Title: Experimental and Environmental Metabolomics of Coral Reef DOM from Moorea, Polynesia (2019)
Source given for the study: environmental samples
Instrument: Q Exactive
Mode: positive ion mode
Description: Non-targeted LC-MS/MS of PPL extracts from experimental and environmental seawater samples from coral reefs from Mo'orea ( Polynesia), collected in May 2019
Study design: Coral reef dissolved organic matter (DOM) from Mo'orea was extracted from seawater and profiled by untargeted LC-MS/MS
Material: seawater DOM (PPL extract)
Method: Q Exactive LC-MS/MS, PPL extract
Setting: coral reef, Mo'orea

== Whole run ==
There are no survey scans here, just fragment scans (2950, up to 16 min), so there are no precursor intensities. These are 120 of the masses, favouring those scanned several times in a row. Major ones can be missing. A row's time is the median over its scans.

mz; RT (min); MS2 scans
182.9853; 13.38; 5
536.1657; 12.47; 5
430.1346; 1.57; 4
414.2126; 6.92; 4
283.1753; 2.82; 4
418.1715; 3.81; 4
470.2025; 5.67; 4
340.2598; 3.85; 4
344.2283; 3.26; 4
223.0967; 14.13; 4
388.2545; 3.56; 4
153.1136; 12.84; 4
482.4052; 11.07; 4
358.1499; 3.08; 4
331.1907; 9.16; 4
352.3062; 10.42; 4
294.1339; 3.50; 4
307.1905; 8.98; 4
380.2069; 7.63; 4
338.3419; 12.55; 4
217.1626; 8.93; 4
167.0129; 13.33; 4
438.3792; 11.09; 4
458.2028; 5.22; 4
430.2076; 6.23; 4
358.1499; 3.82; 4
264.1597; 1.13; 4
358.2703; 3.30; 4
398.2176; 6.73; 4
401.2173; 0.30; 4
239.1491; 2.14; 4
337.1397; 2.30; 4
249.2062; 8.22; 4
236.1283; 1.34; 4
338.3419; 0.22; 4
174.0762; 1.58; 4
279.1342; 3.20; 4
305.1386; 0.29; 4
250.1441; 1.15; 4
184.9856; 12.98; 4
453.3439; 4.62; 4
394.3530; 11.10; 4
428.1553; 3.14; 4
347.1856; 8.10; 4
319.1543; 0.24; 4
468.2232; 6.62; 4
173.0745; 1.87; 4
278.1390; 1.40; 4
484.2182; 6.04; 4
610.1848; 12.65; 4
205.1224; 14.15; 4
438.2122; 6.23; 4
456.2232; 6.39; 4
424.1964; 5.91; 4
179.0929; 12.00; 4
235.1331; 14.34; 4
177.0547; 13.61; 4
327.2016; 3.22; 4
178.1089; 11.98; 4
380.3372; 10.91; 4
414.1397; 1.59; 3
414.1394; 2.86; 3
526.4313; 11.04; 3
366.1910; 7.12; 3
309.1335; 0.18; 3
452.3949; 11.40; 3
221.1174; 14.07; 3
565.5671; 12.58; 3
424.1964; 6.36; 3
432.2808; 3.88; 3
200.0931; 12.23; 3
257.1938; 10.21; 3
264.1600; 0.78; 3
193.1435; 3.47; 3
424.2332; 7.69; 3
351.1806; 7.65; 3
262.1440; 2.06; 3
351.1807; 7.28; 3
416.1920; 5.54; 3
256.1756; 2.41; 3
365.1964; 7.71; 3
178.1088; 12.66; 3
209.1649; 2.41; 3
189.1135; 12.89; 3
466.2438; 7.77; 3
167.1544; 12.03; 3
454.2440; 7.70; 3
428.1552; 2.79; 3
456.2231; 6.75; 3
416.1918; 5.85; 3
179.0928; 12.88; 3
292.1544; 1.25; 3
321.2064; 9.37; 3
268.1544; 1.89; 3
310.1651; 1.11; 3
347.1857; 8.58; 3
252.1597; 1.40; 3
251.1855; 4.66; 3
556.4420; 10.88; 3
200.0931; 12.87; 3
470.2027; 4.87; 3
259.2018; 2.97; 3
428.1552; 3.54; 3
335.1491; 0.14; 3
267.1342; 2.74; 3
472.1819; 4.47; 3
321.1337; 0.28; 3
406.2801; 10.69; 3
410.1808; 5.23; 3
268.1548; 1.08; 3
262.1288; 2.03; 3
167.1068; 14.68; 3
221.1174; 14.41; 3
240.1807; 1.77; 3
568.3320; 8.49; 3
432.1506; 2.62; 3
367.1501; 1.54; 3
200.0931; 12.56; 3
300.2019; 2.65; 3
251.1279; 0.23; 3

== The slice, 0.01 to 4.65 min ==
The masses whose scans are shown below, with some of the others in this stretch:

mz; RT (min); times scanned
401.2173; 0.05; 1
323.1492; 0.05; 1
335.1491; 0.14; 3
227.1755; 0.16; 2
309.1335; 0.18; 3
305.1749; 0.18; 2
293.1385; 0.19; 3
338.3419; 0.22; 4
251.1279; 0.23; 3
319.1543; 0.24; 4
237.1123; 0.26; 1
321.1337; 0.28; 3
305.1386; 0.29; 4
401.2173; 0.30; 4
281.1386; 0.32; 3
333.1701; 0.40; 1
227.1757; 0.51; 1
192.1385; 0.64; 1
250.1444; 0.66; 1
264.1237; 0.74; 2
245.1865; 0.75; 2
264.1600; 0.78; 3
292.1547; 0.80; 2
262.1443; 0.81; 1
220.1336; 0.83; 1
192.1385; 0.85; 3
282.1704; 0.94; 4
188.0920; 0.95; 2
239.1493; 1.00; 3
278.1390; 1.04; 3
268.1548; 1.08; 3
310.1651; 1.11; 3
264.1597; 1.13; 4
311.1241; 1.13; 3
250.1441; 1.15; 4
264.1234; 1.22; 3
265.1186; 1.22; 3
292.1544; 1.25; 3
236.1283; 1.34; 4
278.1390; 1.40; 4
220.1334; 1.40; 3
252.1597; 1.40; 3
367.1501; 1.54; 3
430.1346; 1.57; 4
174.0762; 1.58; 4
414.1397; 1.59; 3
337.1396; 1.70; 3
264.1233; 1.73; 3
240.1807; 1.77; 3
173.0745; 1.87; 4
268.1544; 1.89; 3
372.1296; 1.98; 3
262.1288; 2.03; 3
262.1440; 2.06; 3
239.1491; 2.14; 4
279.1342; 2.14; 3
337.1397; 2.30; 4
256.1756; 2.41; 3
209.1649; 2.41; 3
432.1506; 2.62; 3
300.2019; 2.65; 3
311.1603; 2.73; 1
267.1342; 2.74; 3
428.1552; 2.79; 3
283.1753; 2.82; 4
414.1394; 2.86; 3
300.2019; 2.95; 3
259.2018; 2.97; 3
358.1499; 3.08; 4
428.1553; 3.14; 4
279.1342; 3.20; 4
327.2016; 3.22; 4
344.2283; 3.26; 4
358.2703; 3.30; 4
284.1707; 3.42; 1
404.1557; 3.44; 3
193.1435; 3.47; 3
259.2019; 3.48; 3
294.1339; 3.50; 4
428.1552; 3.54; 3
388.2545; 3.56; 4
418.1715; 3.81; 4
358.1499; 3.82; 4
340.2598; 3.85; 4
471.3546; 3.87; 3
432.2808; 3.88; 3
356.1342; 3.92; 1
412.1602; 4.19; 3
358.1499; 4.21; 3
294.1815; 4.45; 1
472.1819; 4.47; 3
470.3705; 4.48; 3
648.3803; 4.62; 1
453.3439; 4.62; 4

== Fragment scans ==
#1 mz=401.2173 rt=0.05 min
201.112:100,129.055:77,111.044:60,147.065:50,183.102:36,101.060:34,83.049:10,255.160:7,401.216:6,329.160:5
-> Composition C20H33O8+; not identified further. Likely class: Carboxylic acids and derivatives.
Peak formulas, by exact mass:
83.049 = C5H7O+
101.060 = C5H9O2+
111.044 = C6H7O2+
129.055 = C6H9O3+
147.065 = C6H11O4+
183.102 = C10H15O3+
201.112 = C10H17O4+
255.160 = C14H23O4+
329.160 = C16H25O7+ (C4H8O lost)
401.216 = C20H33O8+ (precursor)

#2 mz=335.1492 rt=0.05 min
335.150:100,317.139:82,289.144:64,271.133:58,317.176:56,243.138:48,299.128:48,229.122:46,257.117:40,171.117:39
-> Likely formula C18H22O6 ([M+H]+, ion C18H23O6+).
Peak formulas, by exact mass:
171.117 = C13H15+
229.122 = C15H17O2+
243.138 = C16H19O2+ (C2H4O4 lost)
257.117 = C16H17O3+ (C2H6O3 lost)
271.133 = C17H19O3+ (CH2O2 + H2O lost)
289.144 = C17H21O4+ (CH2O2 lost)
299.128 = C18H19O4+ (2 H2O lost)
317.139 = C18H21O5+ (H2O lost)
335.150 = C18H23O6+ (precursor)

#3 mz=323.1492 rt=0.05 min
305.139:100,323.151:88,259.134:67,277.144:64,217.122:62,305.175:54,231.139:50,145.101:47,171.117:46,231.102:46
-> Likely formula C17H22O6 ([M+H]+, ion C17H23O6+).
Peak formulas, by exact mass:
145.101 = C11H13+
171.117 = C13H15+
217.122 = C14H17O2+
231.102 = C14H15O3+ (C3H8O3 lost)
231.139 = C15H19O2+ (C2H4O4 lost)
259.134 = C16H19O3+ (CH2O2 + H2O lost)
277.144 = C16H21O4+ (CH2O2 lost)
305.139 = C17H21O5+ (H2O lost)
323.151 = C17H23O6+ (precursor)

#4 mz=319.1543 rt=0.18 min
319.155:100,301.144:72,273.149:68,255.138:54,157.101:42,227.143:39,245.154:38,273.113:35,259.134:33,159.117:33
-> Composition C18H23O5+; not identified further.
Peak formulas, by exact mass:
157.101 = C12H13+
159.117 = C12H15+
227.143 = C16H19O+ (C2H4O4 lost)
245.154 = C16H21O2+ (C2H2O3 lost)
255.138 = C17H19O2+ (CH2O2 + H2O lost)
259.134 = C16H19O3+ (C2H4O2 lost)
273.113 = C16H17O4+ (C2H6O lost)
273.149 = C17H21O3+ (CH2O2 lost)
301.144 = C18H21O4+ (H2O lost)
319.155 = C18H23O5+ (precursor)

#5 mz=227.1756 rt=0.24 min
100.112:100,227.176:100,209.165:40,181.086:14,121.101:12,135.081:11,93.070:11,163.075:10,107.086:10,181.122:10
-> Ion formula probably C12H23N2O2+.
Peak formulas, by exact mass:
93.070 = C7H9+
100.112 = C6H14N+
107.086 = C8H11+
121.101 = C9H13+
135.081 = C9H11O+
181.122 = C11H17O2+ (CH6N2 lost)
209.165 = C12H21N2O+ (H2O lost)
227.176 = C12H23N2O2+ (precursor)

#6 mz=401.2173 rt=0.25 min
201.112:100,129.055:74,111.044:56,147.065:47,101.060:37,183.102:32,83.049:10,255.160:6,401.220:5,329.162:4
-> Composition C20H33O8+; not identified further. Likely class: Carboxylic acids and derivatives.
Peak formulas, by exact mass:
83.049 = C5H7O+
101.060 = C5H9O2+
111.044 = C6H7O2+
129.055 = C6H9O3+
147.065 = C6H11O4+
183.102 = C10H15O3+
201.112 = C10H17O4+
255.160 = C14H23O4+
401.220 = C20H33O8+ (precursor)

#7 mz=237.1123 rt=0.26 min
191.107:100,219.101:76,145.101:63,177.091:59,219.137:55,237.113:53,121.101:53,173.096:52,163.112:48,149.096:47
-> Level 3: related to the [M+H]+ ion of a known compound, CC(C(=O)O)=C1CCC2(C)CCC(=O)C(C)C2C1=O, with -C2H4 (-28.0313 Da). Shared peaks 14, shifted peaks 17. Ion C13H17O4+, neutral C13H16O4. The formula is firmer than the structure.
Peak formulas, by exact mass:
121.101 = C9H13+
145.101 = C11H13+ (C2H4O4 lost)
149.096 = C10H13O+ (C3H4O3 lost)
163.112 = C11H15O+ (C2H2O3 lost)
173.096 = C12H13O+ (CH2O2 + H2O lost)
177.091 = C11H13O2+ (C2H4O2 lost)
191.107 = C12H15O2+ (CH2O2 lost)
219.101 = C13H15O3+ (H2O lost)
237.113 = C13H17O4+ (precursor)

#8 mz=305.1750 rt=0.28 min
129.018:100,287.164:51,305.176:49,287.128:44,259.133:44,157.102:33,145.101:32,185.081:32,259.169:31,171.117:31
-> Composition C18H25O4+; not identified further.
Peak formulas, by exact mass:
129.018 = C5H5O4+
145.101 = C11H13+
157.102 = C12H13+
171.117 = C13H15+
185.081 = C9H13O4+
259.133 = C16H19O3+ (C2H6O lost)
259.169 = C17H23O2+ (CH2O2 lost)
287.164 = C18H23O3+ (H2O lost)
305.176 = C18H25O4+ (precursor)

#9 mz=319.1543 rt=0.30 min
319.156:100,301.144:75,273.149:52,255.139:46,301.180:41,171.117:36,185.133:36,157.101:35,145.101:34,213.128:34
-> Composition C18H23O5+; not identified further.
Peak formulas, by exact mass:
145.101 = C11H13+
157.101 = C12H13+
171.117 = C13H15+
185.133 = C14H17+
213.128 = C15H17O+
273.149 = C17H21O3+ (CH2O2 lost)
301.144 = C18H21O4+ (H2O lost)
319.156 = C18H23O5+ (precursor)

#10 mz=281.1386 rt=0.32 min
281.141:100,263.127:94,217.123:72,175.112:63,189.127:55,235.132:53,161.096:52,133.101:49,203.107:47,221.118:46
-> [M+H]+ of C15H20O5; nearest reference CC1C(=O)OC2C1CCC1(C)C(=O)C(=O)C(O)C(C)C21, or a close isomer.
Peak formulas, by exact mass:
133.101 = C10H13+
161.096 = C11H13O+
175.112 = C12H15O+
189.127 = C13H17O+ (C2H4O4 lost)
217.123 = C14H17O2+ (CH2O2 + H2O lost)
235.132 = C14H19O3+ (CH2O2 lost)
263.127 = C15H19O4+ (H2O lost)
281.141 = C15H21O5+ (precursor)

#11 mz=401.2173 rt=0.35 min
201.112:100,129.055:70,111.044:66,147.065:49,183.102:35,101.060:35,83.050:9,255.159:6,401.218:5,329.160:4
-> Composition C20H33O8+; not identified further. Likely class: Carboxylic acids and derivatives.
Peak formulas, by exact mass:
83.050 = C5H7O+
101.060 = C5H9O2+
111.044 = C6H7O2+
129.055 = C6H9O3+
147.065 = C6H11O4+
183.102 = C10H15O3+
201.112 = C10H17O4+
255.159 = C14H23O4+
401.218 = C20H33O8+ (precursor)

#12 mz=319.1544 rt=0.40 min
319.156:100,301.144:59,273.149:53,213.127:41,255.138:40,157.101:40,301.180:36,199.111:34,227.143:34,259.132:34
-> Composition C18H23O5+; not identified further.
Peak formulas, by exact mass:
157.101 = C12H13+
199.111 = C14H15O+
213.127 = C15H17O+
227.143 = C16H19O+ (C2H4O4 lost)
255.138 = C17H19O2+ (CH2O2 + H2O lost)
259.132 = C16H19O3+ (C2H4O2 lost)
273.149 = C17H21O3+ (CH2O2 lost)
301.144 = C18H21O4+ (H2O lost)
319.156 = C18H23O5+ (precursor)

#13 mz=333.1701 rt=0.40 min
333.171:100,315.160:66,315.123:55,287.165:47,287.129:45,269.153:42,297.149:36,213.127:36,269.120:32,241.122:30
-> Composition C19H25O5+; not identified further.
Peak formulas, by exact mass:
213.127 = C15H17O+
241.122 = C16H17O2+ (C3H8O3 lost)
269.153 = C18H21O2+ (CH2O2 + H2O lost)
287.165 = C18H23O3+ (CH2O2 lost)
297.149 = C19H21O3+ (2 H2O lost)
315.160 = C19H23O4+ (H2O lost)
333.171 = C19H25O5+ (precursor)

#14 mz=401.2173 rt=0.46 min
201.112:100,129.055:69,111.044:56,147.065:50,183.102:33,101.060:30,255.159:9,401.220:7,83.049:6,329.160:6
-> Composition C20H33O8+; not identified further. Likely class: Carboxylic acids and derivatives.
Peak formulas, by exact mass:
83.049 = C5H7O+
101.060 = C5H9O2+
111.044 = C6H7O2+
129.055 = C6H9O3+
147.065 = C6H11O4+
183.102 = C10H15O3+
201.112 = C10H17O4+
255.159 = C14H23O4+
329.160 = C16H25O7+ (C4H8O lost)
401.220 = C20H33O8+ (precursor)

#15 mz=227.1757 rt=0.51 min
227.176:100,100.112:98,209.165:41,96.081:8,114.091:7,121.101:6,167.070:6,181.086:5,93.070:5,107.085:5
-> Composition C12H23N2O2+; not identified further.
Peak formulas, by exact mass:
93.070 = C7H9+
96.081 = C6H10N+
100.112 = C6H14N+
107.085 = C8H11+
114.091 = C6H12NO+
121.101 = C9H13+
209.165 = C12H21N2O+ (H2O lost)
227.176 = C12H23N2O2+ (precursor)

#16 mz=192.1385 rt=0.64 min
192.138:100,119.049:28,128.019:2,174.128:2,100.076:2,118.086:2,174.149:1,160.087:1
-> Composition C12H18NO+; not identified further. Likely class: Benzene and substituted derivatives.
Peak formulas, by exact mass:
100.076 = C5H10NO+ (C7H8 lost)
119.049 = C8H7O+ (C4H11N lost)
174.128 = C12H16N+ (H2O lost)
192.138 = C12H18NO+ (precursor)

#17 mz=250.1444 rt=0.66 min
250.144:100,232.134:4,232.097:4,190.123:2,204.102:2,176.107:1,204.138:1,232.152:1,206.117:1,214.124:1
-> Composition C14H20NO3+; not identified further.
Peak formulas, by exact mass:
176.107 = C11H14NO+ (C3H6O2 lost)
190.123 = C12H16NO+ (C2H4O2 lost)
204.102 = C12H14NO2+ (C2H6O lost)
204.138 = C13H18NO+ (CH2O2 lost)
206.117 = C12H16NO2+ (C2H4O lost)
232.134 = C14H18NO2+ (H2O lost)
250.144 = C14H20NO3+ (precursor)

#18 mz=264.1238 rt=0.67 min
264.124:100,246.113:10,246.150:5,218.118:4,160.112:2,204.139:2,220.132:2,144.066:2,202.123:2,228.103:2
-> Composition C14H18NO4+; not identified further.
Peak formulas, by exact mass:
144.066 = C6H10NO3+
160.112 = C11H14N+
202.123 = C13H16NO+ (CH2O3 lost)
218.118 = C13H16NO2+ (CH2O2 lost)
228.103 = C14H14NO2+ (2 H2O lost)
246.113 = C14H16NO3+ (H2O lost)
264.124 = C14H18NO4+ (precursor)

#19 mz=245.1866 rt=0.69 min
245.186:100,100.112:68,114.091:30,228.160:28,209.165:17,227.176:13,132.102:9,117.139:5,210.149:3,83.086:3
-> Likely formula C12H24N2O3 ([M+H]+, ion C12H25N2O3+).
Peak formulas, by exact mass:
83.086 = C6H11+
100.112 = C6H14N+
114.091 = C6H12NO+
117.139 = C6H17N2+
132.102 = C6H14NO2+
209.165 = C12H21N2O+ (2 H2O lost)
210.149 = C12H20NO2+ (H2O + NH3 lost)
227.176 = C12H23N2O2+ (H2O lost)
228.160 = C12H22NO3+ (NH3 lost)
245.186 = C12H25N2O3+ (precursor)
Structure candidates for C12H24N2O3 [M+H]+, most likely first:
6-(6-aminohexylamino)-6-oxohexanoic acid, NCCCCCCNC(=O)CCCCC(=O)O (in silico) (0.09)
N-(6-aminohexanoyl)-6-aminohexanoic acid, NCCCCCC(=O)NCCCCCC(=O)O (0.04)
other (0.87)

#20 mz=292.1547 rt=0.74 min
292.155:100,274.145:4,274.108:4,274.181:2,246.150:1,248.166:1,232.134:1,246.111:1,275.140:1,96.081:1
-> Composition C16H22NO4+; not identified further.
Peak formulas, by exact mass:
96.081 = C6H10N+
246.150 = C15H20NO2+ (CH2O2 lost)
274.145 = C16H20NO3+ (H2O lost)
292.155 = C16H22NO4+ (precursor)

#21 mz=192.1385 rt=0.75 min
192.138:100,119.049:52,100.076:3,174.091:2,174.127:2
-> Composition C12H18NO+; not identified further. Likely class: Benzene and substituted derivatives.
Peak formulas, by exact mass:
100.076 = C5H10NO+ (C7H8 lost)
119.049 = C8H7O+ (C4H11N lost)
192.138 = C12H18NO+ (precursor)

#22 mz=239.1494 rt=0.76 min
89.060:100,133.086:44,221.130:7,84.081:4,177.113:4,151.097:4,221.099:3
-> Likely formula C10H22O6 ([M+H]+, ion C10H23O6+). Likely class: Organooxygen compounds.
Peak formulas, by exact mass:
89.060 = C4H9O2+
133.086 = C6H13O3+

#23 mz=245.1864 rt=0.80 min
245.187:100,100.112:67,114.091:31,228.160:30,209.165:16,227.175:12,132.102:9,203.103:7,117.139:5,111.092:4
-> Likely formula C12H24N2O3 ([M+H]+, ion C12H25N2O3+).
Peak formulas, by exact mass:
100.112 = C6H14N+
111.092 = C6H11N2+
114.091 = C6H12NO+
117.139 = C6H17N2+
132.102 = C6H14NO2+
209.165 = C12H21N2O+ (2 H2O lost)
227.175 = C12H23N2O2+ (H2O lost)
228.160 = C12H22NO3+ (NH3 lost)
245.187 = C12H25N2O3+ (precursor)
Structure candidates for C12H24N2O3 [M+H]+, most likely first:
6-(6-aminohexylamino)-6-oxohexanoic acid, NCCCCCCNC(=O)CCCCC(=O)O (in silico) (0.09)
N-(6-aminohexanoyl)-6-aminohexanoic acid, NCCCCCC(=O)NCCCCCC(=O)O (0.04)
other (0.87)

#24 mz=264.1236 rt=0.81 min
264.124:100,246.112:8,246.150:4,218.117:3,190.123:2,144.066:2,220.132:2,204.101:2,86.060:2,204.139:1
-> Composition C14H18NO4+; not identified further.
Peak formulas, by exact mass:
86.060 = C4H8NO+
144.066 = C6H10NO3+
190.123 = C12H16NO+ (C2H2O3 lost)
204.101 = C12H14NO2+ (C2H4O2 lost)
218.117 = C13H16NO2+ (CH2O2 lost)
246.112 = C14H16NO3+ (H2O lost)
264.124 = C14H18NO4+ (precursor)

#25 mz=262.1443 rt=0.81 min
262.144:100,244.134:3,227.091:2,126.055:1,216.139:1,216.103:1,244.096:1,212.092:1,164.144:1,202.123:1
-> Composition C15H20NO3+; not identified further.
Peak formulas, by exact mass:
126.055 = C6H8NO2+
164.144 = C11H18N+ (C4H2O3 lost)
202.123 = C13H16NO+ (C2H4O2 lost)
216.103 = C13H14NO2+ (C2H6O lost)
216.139 = C14H18NO+ (CH2O2 lost)
244.134 = C15H18NO2+ (H2O lost)
262.144 = C15H20NO3+ (precursor)
Structure candidates for C15H19NO3 [M+H]+, most likely first:
Ximoprofen, CC(C(=O)O)c1ccc(C2CCCC(=NO)C2)cc1 (0.15)
other (0.85)

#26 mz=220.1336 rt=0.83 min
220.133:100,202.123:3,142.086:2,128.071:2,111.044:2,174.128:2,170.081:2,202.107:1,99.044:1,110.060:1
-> Composition C13H18NO2+; not identified further.
Peak formulas, by exact mass:
99.044 = C5H7O2+
110.060 = C6H8NO+
111.044 = C6H7O2+
128.071 = C6H10NO2+ (C7H8 lost)
142.086 = C7H12NO2+ (C6H6 lost)
174.128 = C12H16N+ (CH2O2 lost)
202.123 = C13H16NO+ (H2O lost)
220.133 = C13H18NO2+ (precursor)

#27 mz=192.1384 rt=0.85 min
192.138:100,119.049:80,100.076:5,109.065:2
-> Composition C12H18NO+; not identified further. Likely class: Benzene and substituted derivatives.
Peak formulas, by exact mass:
100.076 = C5H10NO+ (C7H8 lost)
119.049 = C8H7O+ (C4H11N lost)
192.138 = C12H18NO+ (precursor)

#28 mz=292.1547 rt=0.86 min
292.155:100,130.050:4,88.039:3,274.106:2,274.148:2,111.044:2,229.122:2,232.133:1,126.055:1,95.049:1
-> Composition C16H22NO4+; not identified further.
Peak formulas, by exact mass:
88.039 = C3H6NO2+
95.049 = C6H7O+
111.044 = C6H7O2+
126.055 = C6H8NO2+
130.050 = C5H8NO3+
229.122 = C15H17O2+ (CH5NO2 lost)
232.133 = C14H18NO2+ (C2H4O2 lost)
292.155 = C16H22NO4+ (precursor)

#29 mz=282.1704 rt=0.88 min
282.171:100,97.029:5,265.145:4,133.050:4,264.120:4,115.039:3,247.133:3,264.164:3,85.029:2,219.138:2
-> Composition C15H24NO4+; not identified further.
Peak formulas, by exact mass:
85.029 = C4H5O2+
97.029 = C5H5O2+
115.039 = C5H7O3+
133.050 = C5H9O4+
219.138 = C14H19O2+ (CH5NO2 lost)
247.133 = C15H19O3+ (H2O + NH3 lost)
265.145 = C15H21O4+ (NH3 lost)
282.171 = C15H24NO4+ (precursor)

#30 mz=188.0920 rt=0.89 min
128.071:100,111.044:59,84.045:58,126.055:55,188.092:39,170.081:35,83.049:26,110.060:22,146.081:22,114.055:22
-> Composition C8H14NO4+; not identified further. Likely class: Organooxygen compounds.
Peak formulas, by exact mass:
83.049 = C5H7O+
84.045 = C4H6NO+
110.060 = C6H8NO+ (C2H6O3 lost)
111.044 = C6H7O2+ (C2H7NO2 lost)
114.055 = C5H8NO2+ (C3H6O2 lost)
126.055 = C6H8NO2+ (C2H6O2 lost)
128.071 = C6H10NO2+ (C2H4O2 lost)
146.081 = C6H12NO3+ (C2H2O lost)
170.081 = C8H12NO3+ (H2O lost)
188.092 = C8H14NO4+ (precursor)

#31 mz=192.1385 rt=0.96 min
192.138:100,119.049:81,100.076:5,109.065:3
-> Composition C12H18NO+; not identified further. Likely class: Benzene and substituted derivatives.
Peak formulas, by exact mass:
100.076 = C5H10NO+ (C7H8 lost)
119.049 = C8H7O+ (C4H11N lost)
192.138 = C12H18NO+ (precursor)

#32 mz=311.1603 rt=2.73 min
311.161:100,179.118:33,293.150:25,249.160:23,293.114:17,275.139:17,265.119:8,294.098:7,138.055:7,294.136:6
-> Ion formula probably C15H23N2O5+.
Peak formulas, by exact mass:
138.055 = C7H8NO2+
179.118 = C10H15N2O+
249.160 = C14H21N2O2+ (CH2O3 lost)
265.119 = C13H17N2O4+ (C2H6O lost)
275.139 = C15H19N2O3+ (2 H2O lost)
293.150 = C15H21N2O4+ (H2O lost)
311.161 = C15H23N2O5+ (precursor)

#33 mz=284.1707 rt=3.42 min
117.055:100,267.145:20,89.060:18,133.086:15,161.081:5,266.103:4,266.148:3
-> Likely formula C11H22O7 ([M+NH4]+, ion C11H26NO7+). Likely class: Carboxylic acids and derivatives.
Peak formulas, by exact mass:
89.060 = C4H9O2+
117.055 = C5H9O3+
133.086 = C6H13O3+
267.145 = C11H23O7+ (NH3 lost)

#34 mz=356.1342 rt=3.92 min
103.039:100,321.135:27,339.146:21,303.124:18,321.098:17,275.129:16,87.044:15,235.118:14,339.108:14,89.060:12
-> Composition C16H22NO8+; not identified further. This ion alone may not settle the call.
Peak formulas, by exact mass:
87.044 = C4H7O2+
89.060 = C4H9O2+
103.039 = C4H7O3+
235.118 = C10H19O6+
321.098 = C16H17O7+ (H2O + NH3 lost)
339.108 = C16H19O8+ (NH3 lost)

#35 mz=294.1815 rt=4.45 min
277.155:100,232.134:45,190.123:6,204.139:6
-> Composition C15H24N3O3+; not identified further.
Peak formulas, by exact mass:
190.123 = C12H16NO+
204.139 = C13H18NO+ (C2H6N2O2 lost)
232.134 = C14H18NO2+ (CH6N2O lost)
277.155 = C15H21N2O3+ (NH3 lost)

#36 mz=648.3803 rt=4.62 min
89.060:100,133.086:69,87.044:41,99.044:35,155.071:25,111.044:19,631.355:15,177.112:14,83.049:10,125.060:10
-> Likely formula C28H54O15 ([M+NH4]+, ion C28H58NO15+).
Peak formulas, by exact mass:
83.049 = C5H7O+
87.044 = C4H7O2+
89.060 = C4H9O2+
99.044 = C5H7O2+
111.044 = C6H7O2+
125.060 = C7H9O2+
133.086 = C6H13O3+
155.071 = C8H11O3+
177.112 = C8H17O4+
631.355 = C28H55O15+ (NH3 lost)
Structure candidates for C28H54O15 [M+NH4]+, most likely first:
OCCOCCOCCOCCOCCOCCOC1COC2C(OCCOCCOCCOCCOCCO)COC12 (in silico) (0.14)
other (0.86)

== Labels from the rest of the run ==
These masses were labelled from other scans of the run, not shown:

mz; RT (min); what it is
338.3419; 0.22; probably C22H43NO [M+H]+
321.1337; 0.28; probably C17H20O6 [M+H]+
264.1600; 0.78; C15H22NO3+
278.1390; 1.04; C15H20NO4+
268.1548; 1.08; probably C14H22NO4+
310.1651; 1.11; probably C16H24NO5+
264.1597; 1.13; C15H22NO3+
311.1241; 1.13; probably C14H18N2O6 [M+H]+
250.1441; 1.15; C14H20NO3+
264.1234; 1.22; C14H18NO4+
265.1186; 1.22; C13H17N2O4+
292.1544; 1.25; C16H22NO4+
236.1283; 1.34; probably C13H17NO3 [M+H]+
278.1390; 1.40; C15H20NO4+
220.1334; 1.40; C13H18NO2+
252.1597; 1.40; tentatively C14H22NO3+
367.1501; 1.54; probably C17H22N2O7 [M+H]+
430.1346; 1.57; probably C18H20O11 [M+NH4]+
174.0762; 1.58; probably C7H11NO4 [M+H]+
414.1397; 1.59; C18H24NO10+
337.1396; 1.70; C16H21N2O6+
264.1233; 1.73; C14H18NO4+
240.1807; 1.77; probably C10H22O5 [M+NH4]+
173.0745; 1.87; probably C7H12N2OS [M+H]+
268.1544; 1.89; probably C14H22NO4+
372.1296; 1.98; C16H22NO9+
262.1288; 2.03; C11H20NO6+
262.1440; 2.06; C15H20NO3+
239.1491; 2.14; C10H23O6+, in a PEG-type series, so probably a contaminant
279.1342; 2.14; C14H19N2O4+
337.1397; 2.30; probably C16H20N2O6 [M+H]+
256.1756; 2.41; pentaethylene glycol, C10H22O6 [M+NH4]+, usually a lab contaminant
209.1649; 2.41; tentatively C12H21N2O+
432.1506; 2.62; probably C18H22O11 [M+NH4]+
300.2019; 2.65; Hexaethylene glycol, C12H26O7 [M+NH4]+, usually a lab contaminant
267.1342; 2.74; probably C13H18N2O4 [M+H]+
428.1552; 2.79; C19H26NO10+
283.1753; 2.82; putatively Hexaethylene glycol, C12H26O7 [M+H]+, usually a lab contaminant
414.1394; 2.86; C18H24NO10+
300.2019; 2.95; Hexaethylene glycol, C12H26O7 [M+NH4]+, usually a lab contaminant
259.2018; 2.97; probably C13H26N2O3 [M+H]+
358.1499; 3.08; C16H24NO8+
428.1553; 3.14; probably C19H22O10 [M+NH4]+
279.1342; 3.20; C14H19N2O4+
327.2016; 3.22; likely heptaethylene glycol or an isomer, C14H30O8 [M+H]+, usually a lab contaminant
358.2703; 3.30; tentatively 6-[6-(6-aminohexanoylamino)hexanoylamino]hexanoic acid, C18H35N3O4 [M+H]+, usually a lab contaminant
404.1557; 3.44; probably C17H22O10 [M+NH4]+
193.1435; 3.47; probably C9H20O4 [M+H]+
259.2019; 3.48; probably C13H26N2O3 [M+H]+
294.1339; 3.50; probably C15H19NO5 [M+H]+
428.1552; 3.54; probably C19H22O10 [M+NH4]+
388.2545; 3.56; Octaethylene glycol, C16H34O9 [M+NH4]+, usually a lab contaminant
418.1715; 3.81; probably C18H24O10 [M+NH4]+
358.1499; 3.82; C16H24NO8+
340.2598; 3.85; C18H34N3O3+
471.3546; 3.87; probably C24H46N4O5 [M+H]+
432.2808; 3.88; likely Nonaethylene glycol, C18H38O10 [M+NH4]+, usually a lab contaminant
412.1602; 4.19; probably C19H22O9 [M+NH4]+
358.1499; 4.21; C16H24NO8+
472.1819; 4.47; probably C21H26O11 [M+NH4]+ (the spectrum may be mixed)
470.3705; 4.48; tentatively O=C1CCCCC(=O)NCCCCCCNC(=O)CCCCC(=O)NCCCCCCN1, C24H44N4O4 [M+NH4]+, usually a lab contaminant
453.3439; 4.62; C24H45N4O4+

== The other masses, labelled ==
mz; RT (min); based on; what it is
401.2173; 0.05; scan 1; C20H33O8+
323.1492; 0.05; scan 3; probably C17H22O6 [M+H]+
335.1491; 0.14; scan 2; probably C18H22O6 [M+H]+
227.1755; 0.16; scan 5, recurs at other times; tentatively C12H23N2O2+ (perhaps background, or a peak's tail)
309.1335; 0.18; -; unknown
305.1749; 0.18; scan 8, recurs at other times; C18H25O4+ (perhaps background, or a peak's tail)
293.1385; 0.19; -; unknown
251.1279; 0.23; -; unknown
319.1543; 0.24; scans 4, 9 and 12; C18H23O5+
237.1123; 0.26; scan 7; probably C13H16O4 [M+H]+
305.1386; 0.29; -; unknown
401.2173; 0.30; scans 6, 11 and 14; C20H33O8+
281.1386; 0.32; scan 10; tentatively CC1C(=O)OC2C1CCC1(C)C(=O)C(=O)C(O)C(C)C21 or an isomer, C15H20O5 [M+H]+
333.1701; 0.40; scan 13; C19H25O5+
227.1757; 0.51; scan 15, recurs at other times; C12H23N2O2+ (perhaps background, or a peak's tail)
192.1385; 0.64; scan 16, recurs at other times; C12H18NO+ (perhaps background, or a peak's tail)
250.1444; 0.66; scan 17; C14H20NO3+
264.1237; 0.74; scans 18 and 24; C14H18NO4+
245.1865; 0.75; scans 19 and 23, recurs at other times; probably C12H24N2O3 [M+H]+ (perhaps background, or a peak's tail)
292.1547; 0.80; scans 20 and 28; C16H22NO4+
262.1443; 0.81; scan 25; C15H20NO3+
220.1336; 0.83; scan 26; C13H18NO2+
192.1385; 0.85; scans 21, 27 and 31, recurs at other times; C12H18NO+ (perhaps background, or a peak's tail)
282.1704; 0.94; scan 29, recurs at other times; C15H24NO4+ (perhaps background, or a peak's tail)
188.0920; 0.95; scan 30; C8H14NO4+
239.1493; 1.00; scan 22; probably C10H22O6 [M+H]+
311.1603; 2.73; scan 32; tentatively C15H23N2O5+
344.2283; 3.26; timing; probably [M+NH4]+ of the molecule that gives 327.2016 (likely heptaethylene glycol or an isomer), usually a lab contaminant
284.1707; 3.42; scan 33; probably C11H22O7 [M+NH4]+
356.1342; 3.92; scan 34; probably C16H22NO8+
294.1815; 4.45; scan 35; C15H24N3O3+
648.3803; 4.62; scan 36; probably C28H54O15 [M+NH4]+

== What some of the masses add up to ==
- At 3.22 min, 2 masses probably come from one molecule, likely heptaethylene glycol or an isomer (C14H30O8), usually a lab contaminant: 327.2016 [M+H]+ and 344.2283 [M+NH4]+.